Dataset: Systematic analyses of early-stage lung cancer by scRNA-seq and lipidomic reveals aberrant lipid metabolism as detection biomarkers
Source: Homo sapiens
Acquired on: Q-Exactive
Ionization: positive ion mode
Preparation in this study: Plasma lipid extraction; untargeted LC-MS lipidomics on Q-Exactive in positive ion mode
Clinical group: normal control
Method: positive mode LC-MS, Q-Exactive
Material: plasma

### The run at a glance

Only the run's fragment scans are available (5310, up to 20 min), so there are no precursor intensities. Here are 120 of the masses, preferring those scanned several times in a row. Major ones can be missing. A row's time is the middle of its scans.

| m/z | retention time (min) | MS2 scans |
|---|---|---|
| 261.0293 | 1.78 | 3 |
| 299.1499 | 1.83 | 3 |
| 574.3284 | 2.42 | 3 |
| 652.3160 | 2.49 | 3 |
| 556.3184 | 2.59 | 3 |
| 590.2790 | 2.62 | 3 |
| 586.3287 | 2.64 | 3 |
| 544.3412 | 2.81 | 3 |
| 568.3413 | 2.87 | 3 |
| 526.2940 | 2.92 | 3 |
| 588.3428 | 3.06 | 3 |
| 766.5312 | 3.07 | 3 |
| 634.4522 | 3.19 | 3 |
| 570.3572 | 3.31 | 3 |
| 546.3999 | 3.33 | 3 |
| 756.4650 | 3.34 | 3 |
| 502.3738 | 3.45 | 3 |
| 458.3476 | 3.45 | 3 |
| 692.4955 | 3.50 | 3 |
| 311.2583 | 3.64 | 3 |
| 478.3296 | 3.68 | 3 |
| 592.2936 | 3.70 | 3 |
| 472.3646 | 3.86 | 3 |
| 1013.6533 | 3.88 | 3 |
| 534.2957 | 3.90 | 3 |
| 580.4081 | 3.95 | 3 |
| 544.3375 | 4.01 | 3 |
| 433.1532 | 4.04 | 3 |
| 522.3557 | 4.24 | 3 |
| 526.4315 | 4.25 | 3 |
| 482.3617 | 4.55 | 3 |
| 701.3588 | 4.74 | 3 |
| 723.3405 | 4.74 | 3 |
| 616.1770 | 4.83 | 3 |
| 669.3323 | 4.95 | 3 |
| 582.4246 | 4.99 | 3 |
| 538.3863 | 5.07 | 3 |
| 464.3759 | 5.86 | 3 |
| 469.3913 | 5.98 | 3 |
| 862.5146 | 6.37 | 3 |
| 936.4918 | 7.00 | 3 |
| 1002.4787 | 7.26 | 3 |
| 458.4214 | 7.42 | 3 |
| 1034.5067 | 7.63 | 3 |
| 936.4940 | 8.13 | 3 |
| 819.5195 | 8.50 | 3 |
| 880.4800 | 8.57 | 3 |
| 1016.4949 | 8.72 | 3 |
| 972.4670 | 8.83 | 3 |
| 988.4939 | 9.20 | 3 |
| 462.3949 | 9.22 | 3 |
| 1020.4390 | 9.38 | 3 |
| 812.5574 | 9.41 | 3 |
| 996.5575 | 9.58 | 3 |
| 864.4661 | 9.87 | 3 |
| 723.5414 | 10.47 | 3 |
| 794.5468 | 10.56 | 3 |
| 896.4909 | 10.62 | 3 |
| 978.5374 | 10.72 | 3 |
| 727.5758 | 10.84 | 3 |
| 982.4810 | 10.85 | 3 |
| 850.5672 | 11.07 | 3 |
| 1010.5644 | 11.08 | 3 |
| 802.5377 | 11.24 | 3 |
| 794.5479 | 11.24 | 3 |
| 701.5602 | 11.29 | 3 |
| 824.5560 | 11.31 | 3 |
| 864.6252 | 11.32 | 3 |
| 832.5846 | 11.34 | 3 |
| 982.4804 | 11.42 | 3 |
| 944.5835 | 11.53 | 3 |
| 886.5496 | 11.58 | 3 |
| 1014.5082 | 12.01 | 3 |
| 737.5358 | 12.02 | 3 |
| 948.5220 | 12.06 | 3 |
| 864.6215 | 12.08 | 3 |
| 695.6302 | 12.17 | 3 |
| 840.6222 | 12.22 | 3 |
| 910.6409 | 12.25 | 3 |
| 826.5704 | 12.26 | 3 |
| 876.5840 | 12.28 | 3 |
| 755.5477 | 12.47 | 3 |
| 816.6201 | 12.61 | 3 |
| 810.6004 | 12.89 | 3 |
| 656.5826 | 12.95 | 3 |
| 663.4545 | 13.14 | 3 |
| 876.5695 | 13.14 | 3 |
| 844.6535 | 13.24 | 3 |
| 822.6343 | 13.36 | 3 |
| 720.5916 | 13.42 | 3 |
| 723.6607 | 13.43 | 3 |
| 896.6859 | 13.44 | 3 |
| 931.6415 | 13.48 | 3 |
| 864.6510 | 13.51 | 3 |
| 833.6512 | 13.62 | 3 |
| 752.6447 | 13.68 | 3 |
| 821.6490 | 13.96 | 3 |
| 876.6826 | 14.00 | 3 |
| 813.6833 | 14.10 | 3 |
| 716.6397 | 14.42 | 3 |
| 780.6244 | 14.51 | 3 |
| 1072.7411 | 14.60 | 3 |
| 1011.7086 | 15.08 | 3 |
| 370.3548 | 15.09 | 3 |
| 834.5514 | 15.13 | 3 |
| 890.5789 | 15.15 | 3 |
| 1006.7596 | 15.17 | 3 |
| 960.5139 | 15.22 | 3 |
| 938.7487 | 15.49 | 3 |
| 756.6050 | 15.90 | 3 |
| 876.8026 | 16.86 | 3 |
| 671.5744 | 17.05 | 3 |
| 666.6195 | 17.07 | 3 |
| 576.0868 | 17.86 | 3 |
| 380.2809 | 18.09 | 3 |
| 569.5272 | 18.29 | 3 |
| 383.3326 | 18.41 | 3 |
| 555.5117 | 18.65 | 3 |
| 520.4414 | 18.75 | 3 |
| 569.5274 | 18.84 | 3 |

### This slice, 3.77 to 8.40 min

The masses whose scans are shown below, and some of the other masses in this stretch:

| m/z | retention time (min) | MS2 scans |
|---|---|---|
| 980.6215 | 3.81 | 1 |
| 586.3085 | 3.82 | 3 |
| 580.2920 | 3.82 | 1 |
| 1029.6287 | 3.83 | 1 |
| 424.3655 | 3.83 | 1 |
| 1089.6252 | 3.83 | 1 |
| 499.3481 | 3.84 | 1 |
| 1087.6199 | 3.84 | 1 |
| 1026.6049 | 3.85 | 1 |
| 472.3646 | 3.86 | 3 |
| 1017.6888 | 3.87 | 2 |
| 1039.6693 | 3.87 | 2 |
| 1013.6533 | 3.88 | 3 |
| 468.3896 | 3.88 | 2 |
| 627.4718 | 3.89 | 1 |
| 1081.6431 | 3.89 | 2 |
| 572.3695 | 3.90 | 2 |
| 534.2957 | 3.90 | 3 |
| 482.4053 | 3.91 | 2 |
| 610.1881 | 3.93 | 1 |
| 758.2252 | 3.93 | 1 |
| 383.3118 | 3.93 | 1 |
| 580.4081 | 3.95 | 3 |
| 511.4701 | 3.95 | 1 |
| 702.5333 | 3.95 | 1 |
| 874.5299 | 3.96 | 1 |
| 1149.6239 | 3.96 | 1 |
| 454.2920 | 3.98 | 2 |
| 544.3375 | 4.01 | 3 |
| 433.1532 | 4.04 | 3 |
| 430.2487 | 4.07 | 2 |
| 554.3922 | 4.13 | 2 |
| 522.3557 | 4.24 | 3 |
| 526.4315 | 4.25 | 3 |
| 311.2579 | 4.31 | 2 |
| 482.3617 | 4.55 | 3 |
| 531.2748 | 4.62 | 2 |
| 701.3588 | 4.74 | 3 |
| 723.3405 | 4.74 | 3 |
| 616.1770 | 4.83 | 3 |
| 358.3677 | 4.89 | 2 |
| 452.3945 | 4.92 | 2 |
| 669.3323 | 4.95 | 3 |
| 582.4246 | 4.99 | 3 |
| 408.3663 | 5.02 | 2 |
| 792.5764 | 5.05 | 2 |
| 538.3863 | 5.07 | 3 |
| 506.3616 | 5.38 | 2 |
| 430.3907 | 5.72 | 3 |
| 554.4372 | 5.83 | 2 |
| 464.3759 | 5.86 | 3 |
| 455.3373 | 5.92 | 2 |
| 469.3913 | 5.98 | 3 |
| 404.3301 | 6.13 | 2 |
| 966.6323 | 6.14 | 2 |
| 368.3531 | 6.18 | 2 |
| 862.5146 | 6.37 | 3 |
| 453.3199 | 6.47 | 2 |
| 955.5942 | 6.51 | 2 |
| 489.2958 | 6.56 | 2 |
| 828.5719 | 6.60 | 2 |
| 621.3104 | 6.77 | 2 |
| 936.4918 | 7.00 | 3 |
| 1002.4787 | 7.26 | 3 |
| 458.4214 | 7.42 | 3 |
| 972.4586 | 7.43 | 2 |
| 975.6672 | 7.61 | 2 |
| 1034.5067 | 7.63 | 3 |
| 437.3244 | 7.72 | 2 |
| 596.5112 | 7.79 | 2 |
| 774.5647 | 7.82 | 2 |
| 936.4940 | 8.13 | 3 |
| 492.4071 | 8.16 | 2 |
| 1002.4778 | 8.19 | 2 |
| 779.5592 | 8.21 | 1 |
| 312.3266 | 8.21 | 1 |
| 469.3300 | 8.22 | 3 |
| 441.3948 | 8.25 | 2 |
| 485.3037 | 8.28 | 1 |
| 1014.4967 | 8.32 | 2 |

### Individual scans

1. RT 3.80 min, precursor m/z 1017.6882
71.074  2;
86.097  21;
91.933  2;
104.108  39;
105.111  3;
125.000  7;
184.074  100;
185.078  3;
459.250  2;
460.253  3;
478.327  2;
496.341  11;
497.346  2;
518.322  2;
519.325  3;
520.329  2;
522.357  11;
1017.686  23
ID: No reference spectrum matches. Formula: undetermined. Small ions: 104.108 C5H14NO+, 86.097 C5H12N+.

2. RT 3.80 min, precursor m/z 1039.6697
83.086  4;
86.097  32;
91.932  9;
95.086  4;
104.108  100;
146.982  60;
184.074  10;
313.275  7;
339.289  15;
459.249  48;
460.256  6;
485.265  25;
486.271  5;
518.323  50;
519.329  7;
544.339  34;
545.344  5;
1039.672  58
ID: Probably LPC 18:2, C26H50NO7P, as [2M+H]+. This ion alone may not settle the call.
Peak formulas, by exact mass: 86.097: C5H12N+ | 95.086: C7H11+ | 104.108: C5H14NO+ | 313.275: C19H37O3+ | 339.289: C21H39O3+ | 1039.672: C52H101N2O14P2+ (precursor)

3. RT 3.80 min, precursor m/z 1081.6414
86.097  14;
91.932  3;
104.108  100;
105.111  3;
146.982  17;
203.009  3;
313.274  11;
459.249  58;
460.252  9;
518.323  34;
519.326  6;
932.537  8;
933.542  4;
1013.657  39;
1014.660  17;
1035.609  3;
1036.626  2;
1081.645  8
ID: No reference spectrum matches. Formula: undetermined. Small ions: 104.108 C5H14NO+, 86.097 C5H12N+.

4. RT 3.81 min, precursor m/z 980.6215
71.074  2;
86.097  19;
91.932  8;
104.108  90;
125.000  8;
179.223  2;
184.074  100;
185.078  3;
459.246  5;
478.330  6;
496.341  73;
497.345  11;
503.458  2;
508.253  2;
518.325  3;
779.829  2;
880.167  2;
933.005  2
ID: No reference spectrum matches. Formula: undetermined. Small ions: 104.108 C5H14NO+, 86.097 C5H12N+.

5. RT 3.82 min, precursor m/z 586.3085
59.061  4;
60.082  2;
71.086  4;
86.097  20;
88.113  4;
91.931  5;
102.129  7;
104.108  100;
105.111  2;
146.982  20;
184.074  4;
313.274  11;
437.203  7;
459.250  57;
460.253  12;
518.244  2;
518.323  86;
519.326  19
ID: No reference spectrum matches. Formula: undetermined. Small ions: 104.108 C5H14NO+, 102.129 C6H16N+, 86.097 C5H12N+.

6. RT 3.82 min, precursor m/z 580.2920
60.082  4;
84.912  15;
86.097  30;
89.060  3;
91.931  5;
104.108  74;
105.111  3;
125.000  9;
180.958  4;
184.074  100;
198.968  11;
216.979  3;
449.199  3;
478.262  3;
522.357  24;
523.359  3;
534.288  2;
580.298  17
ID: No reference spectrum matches. Ranked ion formulas (unconfirmed): C28H47NNaO8S+, score 0.11. Small ions: 104.108 C5H14NO+, 86.097 C5H12N+.

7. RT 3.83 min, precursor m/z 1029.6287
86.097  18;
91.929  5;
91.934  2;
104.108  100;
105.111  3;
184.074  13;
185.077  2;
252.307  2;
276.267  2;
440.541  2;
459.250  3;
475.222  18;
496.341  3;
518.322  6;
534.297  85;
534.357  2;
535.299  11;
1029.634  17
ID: Tentative composition C48H100KN2O14P2+. This ion alone may not settle the call.
Peak formulas, by exact mass: 86.097: C5H12N+ | 104.108: C5H14NO+ | 1029.634: C48H100KN2O14P2+ (precursor)

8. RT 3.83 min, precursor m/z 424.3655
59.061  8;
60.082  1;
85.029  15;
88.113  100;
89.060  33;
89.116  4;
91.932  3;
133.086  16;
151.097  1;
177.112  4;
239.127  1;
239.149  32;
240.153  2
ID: Tentative composition C22H50NO6+. Likely class: Organooxygen compounds.
Peak formulas, by exact mass: 85.029: C4H5O2+ | 239.149: C10H23O6+

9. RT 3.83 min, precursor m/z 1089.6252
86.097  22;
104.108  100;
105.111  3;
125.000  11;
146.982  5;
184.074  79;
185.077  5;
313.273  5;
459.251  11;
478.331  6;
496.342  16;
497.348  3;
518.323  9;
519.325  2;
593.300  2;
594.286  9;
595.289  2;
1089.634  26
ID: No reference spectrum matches. Formula: undetermined. Small ions: 104.108 C5H14NO+, 86.097 C5H12N+.

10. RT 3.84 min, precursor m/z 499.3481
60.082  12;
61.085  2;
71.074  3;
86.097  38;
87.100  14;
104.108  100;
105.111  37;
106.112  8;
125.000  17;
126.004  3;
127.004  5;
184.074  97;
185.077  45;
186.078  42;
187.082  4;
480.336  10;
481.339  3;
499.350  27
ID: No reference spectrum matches. Ranked ion formulas (unconfirmed): C23H52N2O7P+, score 0.09. Small ions: 104.108 C5H14NO+, 86.097 C5H12N+, 60.082 C3H10N+.

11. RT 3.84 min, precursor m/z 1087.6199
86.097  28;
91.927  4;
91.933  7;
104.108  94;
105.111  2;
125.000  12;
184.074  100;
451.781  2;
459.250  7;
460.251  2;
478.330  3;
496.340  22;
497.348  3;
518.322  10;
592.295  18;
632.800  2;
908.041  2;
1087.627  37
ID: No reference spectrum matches. Formula: undetermined. Small ions: 104.108 C5H14NO+, 86.097 C5H12N+.

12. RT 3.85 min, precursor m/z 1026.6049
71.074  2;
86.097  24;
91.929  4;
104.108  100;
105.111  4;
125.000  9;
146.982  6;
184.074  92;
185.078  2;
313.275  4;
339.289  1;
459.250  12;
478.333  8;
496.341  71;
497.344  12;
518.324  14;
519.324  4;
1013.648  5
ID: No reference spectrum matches. Formula: undetermined. Small ions: 104.108 C5H14NO+, 86.097 C5H12N+.

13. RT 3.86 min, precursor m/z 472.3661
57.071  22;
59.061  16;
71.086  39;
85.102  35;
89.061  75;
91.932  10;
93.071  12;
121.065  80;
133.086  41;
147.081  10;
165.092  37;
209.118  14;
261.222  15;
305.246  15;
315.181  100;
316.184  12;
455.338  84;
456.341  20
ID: Likely formula C26H46O6 ([M+NH4]+, ion C26H50NO6+).
Peak formulas, by exact mass: 57.071: C4H9+ | 71.086: C5H11+ | 85.102: C6H13+ | 93.071: C7H9+ | 121.065: C8H9O+ | 147.081: C10H11O+ | 165.092: C10H13O2+ | 209.118: C12H17O3+ | 315.181: C16H27O6+ | 455.338: C26H47O6+ (NH3 lost)

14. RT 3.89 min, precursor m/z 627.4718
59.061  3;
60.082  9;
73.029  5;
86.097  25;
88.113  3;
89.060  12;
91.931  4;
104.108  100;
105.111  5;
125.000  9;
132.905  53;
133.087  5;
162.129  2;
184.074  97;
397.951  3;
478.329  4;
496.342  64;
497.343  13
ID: Likely formula C31H64NO8P ([M+NH4]+, ion C31H68N2O8P+). Likely class: Glycerophospholipids.
Ranked candidates for C31H64NO8P [M+NH4]+: CCCCCCCCCCCCCCCC(=O)OCC(COP(=O)([O-])OCC[N+](C)(C)C)OC(O)CCCCCC (in silico) (7%) | CCCCCCCCCCCCCCCC(=O)OCC(COP(=O)([O-])OCC[N+](C)(C)C)OCCCCCCCO (in silico) (6%) | something else (87%)
Peak formulas, by exact mass: 60.082: C3H10N+ | 73.029: C3H5O2+ | 86.097: C5H12N+ | 104.108: C5H14NO+ | 125.000: C2H6O4P+ | 496.342: C24H51NO7P+

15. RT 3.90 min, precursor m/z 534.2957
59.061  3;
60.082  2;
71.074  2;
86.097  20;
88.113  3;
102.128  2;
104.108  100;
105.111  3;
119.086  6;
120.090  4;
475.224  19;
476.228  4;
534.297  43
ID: Probably LPC 16:0, C24H50NO7P, as [M+K]+.
Peak formulas, by exact mass: 86.097: C5H12N+ | 104.108: C5H14NO+ | 119.086: C9H11+ | 475.224: C21H41KO7P+ (C3H9N lost) | 534.297: C24H50KNO7P+ (precursor)

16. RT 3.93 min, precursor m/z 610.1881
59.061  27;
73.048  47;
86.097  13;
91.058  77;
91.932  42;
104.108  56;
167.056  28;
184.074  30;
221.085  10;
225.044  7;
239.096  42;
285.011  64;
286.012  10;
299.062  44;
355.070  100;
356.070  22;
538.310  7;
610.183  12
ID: Likely siloxane background ion.

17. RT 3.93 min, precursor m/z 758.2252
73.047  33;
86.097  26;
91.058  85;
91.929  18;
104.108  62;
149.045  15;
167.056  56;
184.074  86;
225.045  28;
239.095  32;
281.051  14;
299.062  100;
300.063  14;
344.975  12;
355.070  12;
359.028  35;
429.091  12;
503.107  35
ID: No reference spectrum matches. Formula: undetermined. Small ions: 104.108 C5H14NO+, 86.097 C5H12N+.

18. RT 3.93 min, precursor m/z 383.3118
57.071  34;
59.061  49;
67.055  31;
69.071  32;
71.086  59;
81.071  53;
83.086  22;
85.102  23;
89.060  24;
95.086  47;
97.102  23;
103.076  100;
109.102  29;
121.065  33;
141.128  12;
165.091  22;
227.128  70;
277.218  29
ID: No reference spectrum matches. Formula: undetermined. Small ions: 109.102 C8H13+, 97.102 C7H13+, 95.086 C7H11+, 89.060 C4H9O2+, 85.102 C6H13+, 83.086 C6H11+, 81.071 C6H9+, 71.086 C5H11+, 69.071 C5H9+, 67.055 C5H7+, 59.061 C2H7N2+, 57.071 C4H9+.

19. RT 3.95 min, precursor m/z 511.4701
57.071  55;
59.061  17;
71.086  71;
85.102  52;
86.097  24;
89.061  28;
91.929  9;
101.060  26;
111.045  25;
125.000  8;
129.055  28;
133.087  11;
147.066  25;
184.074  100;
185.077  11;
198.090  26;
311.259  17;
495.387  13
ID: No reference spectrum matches. Formula: undetermined. Small ions: 89.061 C4H9O2+, 86.097 C5H12N+, 85.102 C6H13+, 71.086 C5H11+, 59.061 C2H7N2+, 57.071 C4H9+.

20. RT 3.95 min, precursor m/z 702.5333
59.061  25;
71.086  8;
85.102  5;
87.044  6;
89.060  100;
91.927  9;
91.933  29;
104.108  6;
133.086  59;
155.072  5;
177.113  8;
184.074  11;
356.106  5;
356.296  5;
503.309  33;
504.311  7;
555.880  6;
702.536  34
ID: Tentatively CCCCCCCCCCCCCOCCOCCOCCOCCOCCOCCOCCOCCOCCOCCOCCO or a related isomer (C35H72O12, [M+NH4]+). Likely class: Organooxygen compounds. A better scan would help confirm this.
Ranked candidates for C35H72O12 [M+NH4]+: CCCCCCCCCCCCCOCCOCCOCCOCCOCCOCCOCCOCCOCCOCCOCCO (37%) | CC(C)CCCCCCCCCCOCCOCCOCCOCCOCCOCCOCCOCCOCCOCCOCCO (3%) | something else (60%)
Peak formulas, by exact mass: 71.086: C5H11+ | 85.102: C6H13+ | 87.044: C4H7O2+ | 89.060: C4H9O2+ | 133.086: C6H13O3+ | 177.113: C8H17O4+ | 356.296: C24H38NO+ | 503.309: C22H47O12+ | 702.536: C35H76NO12+ (precursor)

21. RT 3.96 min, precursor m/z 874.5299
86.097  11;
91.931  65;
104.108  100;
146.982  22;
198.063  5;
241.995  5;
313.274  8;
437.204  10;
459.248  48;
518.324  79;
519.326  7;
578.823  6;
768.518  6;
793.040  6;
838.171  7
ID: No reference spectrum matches. Formula: undetermined. Small ions: 104.108 C5H14NO+, 86.097 C5H12N+.

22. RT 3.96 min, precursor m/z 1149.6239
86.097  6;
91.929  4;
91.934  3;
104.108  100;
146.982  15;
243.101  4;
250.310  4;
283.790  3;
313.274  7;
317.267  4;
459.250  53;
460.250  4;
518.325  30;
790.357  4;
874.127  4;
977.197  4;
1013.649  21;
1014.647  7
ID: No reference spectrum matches. Formula: undetermined. Small ions: 104.108 C5H14NO+, 86.097 C5H12N+.

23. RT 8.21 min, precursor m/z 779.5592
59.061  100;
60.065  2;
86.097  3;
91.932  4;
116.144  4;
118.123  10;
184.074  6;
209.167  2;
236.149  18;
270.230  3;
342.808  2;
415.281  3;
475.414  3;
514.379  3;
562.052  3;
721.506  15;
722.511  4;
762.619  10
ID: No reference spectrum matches. Formula: undetermined. Small ions: 118.123 C6H16NO+, 59.061 C2H7N2+.

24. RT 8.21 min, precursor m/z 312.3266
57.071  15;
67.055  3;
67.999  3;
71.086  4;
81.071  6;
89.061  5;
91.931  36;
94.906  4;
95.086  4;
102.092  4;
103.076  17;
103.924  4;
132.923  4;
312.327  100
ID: Tentative composition C20H42NO+. A better scan would help confirm this.

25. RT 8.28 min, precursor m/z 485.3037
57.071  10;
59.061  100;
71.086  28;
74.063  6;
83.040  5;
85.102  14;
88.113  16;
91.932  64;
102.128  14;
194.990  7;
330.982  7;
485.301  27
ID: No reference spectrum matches. Formula: undetermined. Small ions: 102.128 C6H16N+, 88.113 C5H14N+, 85.102 C6H13+, 71.086 C5H11+, 59.061 C2H7N2+, 57.071 C4H9+.

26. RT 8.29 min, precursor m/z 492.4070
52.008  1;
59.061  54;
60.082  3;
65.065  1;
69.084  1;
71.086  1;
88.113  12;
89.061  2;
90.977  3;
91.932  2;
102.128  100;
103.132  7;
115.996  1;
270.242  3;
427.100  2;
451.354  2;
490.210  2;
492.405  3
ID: Tentative composition C30H54NO4+.
Peak formulas, by exact mass: 88.113: C5H14N+ | 102.128: C6H16N+ | 492.405: C30H54NO4+ (precursor)

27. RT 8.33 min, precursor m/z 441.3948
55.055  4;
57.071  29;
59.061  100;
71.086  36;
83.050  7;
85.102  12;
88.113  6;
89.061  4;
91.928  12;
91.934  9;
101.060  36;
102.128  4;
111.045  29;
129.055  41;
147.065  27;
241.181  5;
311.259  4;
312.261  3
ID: Likely formula C27H52O4 ([M+H]+, ion C27H53O4+). Likely class: Fatty Acyls.
Ranked candidates for C27H52O4 [M+H]+: CCCCCCCCCCCCCOC(=O)CCCCC(=O)OCCCCCCCC (in silico) (14%) | something else (86%)
Peak formulas, by exact mass: 55.055: C4H7+ | 57.071: C4H9+ | 71.086: C5H11+ | 83.050: C5H7O+ | 85.102: C6H13+ | 101.060: C5H9O2+ | 111.045: C6H7O2+ | 129.055: C6H9O3+ | 147.065: C6H11O4+ | 241.181: C14H25O3+ | 311.259: C19H35O3+

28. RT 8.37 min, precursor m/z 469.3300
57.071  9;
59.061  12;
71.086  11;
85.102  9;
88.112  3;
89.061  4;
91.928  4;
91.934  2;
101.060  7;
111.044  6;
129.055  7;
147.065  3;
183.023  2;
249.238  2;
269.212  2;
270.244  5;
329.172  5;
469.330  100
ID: Tentative composition C28H46NaO4+. This ion alone may not settle the call.
Peak formulas, by exact mass: 57.071: C4H9+ | 71.086: C5H11+ | 85.102: C6H13+ | 101.060: C5H9O2+ | 111.044: C6H7O2+ | 129.055: C6H9O3+ | 147.065: C6H11O4+ | 269.212: C16H29O3+ | 469.330: C28H46NaO4+ (precursor)

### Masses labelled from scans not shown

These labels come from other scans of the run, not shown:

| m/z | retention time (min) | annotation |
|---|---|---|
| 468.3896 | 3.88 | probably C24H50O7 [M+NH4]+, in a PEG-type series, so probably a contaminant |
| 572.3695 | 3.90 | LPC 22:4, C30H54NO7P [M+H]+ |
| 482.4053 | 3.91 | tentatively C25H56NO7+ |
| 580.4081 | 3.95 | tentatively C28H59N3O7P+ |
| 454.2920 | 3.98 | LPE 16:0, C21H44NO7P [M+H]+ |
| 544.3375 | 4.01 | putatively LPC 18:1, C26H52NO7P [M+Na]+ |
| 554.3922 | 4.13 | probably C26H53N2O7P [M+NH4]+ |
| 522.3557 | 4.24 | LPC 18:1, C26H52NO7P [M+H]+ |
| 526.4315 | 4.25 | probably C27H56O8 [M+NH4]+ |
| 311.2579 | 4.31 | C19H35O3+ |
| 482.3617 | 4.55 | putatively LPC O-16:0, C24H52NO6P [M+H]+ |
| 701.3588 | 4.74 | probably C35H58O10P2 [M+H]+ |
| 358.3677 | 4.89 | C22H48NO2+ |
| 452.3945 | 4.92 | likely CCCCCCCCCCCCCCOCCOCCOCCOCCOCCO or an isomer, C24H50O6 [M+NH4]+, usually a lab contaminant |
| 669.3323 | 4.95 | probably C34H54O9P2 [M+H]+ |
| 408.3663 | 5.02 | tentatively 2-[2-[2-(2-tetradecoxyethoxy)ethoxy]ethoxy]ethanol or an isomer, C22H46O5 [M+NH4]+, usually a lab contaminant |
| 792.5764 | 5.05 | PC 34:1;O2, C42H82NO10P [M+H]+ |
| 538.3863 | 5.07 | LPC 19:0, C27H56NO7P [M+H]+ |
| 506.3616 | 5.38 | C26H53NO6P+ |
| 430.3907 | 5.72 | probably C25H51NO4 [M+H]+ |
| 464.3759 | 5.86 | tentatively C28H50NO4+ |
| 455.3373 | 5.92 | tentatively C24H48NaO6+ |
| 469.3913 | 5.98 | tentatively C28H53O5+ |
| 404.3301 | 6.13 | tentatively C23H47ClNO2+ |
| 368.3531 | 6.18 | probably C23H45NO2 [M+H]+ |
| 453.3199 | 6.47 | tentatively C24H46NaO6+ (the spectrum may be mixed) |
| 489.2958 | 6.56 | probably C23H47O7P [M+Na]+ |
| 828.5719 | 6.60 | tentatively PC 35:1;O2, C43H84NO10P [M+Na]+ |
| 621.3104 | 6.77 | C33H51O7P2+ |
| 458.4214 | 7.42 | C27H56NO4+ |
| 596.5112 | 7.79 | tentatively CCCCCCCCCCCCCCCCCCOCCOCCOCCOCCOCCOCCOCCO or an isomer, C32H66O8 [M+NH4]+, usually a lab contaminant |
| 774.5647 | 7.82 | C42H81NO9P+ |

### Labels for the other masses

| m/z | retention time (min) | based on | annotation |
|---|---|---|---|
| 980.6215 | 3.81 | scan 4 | unknown |
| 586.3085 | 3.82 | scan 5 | unknown |
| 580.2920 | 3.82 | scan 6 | unknown |
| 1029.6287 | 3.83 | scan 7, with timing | probably [2M+K]+ of the molecule that gives 534.2957 (likely LPC 16:0) |
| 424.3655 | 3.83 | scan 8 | tentatively C22H50NO6+, in a PEG-type series, so probably a contaminant |
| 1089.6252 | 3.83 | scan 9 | unknown |
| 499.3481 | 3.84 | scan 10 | unknown |
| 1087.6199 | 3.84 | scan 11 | unknown |
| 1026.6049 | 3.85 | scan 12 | unknown |
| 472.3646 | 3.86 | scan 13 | probably C26H46O6 [M+NH4]+ |
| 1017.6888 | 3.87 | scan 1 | unknown |
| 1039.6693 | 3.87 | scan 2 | likely LPC 18:2, C26H50NO7P [2M+H]+ |
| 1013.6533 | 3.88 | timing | probably [2M+Na]+ of the molecule that gives 534.2957 (likely LPC 16:0) |
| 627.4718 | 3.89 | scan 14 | probably C31H64NO8P [M+NH4]+ |
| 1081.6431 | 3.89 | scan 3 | unknown |
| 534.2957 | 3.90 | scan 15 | likely LPC 16:0, C24H50NO7P [M+K]+ |
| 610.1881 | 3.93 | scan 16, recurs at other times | probably a siloxane background ion (perhaps background, or a peak's tail) |
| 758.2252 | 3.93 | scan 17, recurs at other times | unknown (perhaps background, or a peak's tail) |
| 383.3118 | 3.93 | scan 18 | unknown |
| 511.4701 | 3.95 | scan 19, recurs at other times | unknown (perhaps background, or a peak's tail) |
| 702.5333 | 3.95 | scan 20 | tentatively CCCCCCCCCCCCCOCCOCCOCCOCCOCCOCCOCCOCCOCCOCCOCCO or an isomer, C35H72O12 [M+NH4]+, usually a lab contaminant |
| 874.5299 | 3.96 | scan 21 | unknown |
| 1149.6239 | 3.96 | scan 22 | unknown |
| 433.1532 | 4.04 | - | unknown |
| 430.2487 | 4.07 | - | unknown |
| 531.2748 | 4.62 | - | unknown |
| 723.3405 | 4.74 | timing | probably [M+Na]+ of the molecule that gives 701.3588 (C35H58O10P2) |
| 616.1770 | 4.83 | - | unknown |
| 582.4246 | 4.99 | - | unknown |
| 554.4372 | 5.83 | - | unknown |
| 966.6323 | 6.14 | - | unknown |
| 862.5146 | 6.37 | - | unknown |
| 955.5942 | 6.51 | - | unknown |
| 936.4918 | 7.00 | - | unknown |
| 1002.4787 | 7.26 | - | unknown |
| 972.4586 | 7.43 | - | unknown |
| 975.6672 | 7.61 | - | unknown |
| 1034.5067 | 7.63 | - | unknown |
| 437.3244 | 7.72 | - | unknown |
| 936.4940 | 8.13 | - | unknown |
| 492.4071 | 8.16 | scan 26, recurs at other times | tentatively C30H54NO4+ (perhaps background, or a peak's tail) |
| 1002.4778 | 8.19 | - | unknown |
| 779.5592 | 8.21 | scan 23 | unknown |
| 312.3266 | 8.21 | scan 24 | tentatively C20H42NO+ |
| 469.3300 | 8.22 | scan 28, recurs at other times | tentatively C28H46NaO4+ (perhaps background, or a peak's tail) |
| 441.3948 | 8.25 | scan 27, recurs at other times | probably C27H52O4 [M+H]+ (perhaps background, or a peak's tail) |
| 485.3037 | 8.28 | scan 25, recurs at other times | unknown (perhaps background, or a peak's tail) |
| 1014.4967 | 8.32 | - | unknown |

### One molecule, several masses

- At 3.90 min, 3 masses probably come from one molecule, likely LPC 16:0 (C24H50NO7P): 534.2957 [M+K]+, 1013.6533 [2M+Na]+ and 1029.6287 [2M+K]+.
- At 4.74 min, 2 masses probably come from one molecule, C35H58O10P2: 701.3588 [M+H]+ and 723.3405 [M+Na]+.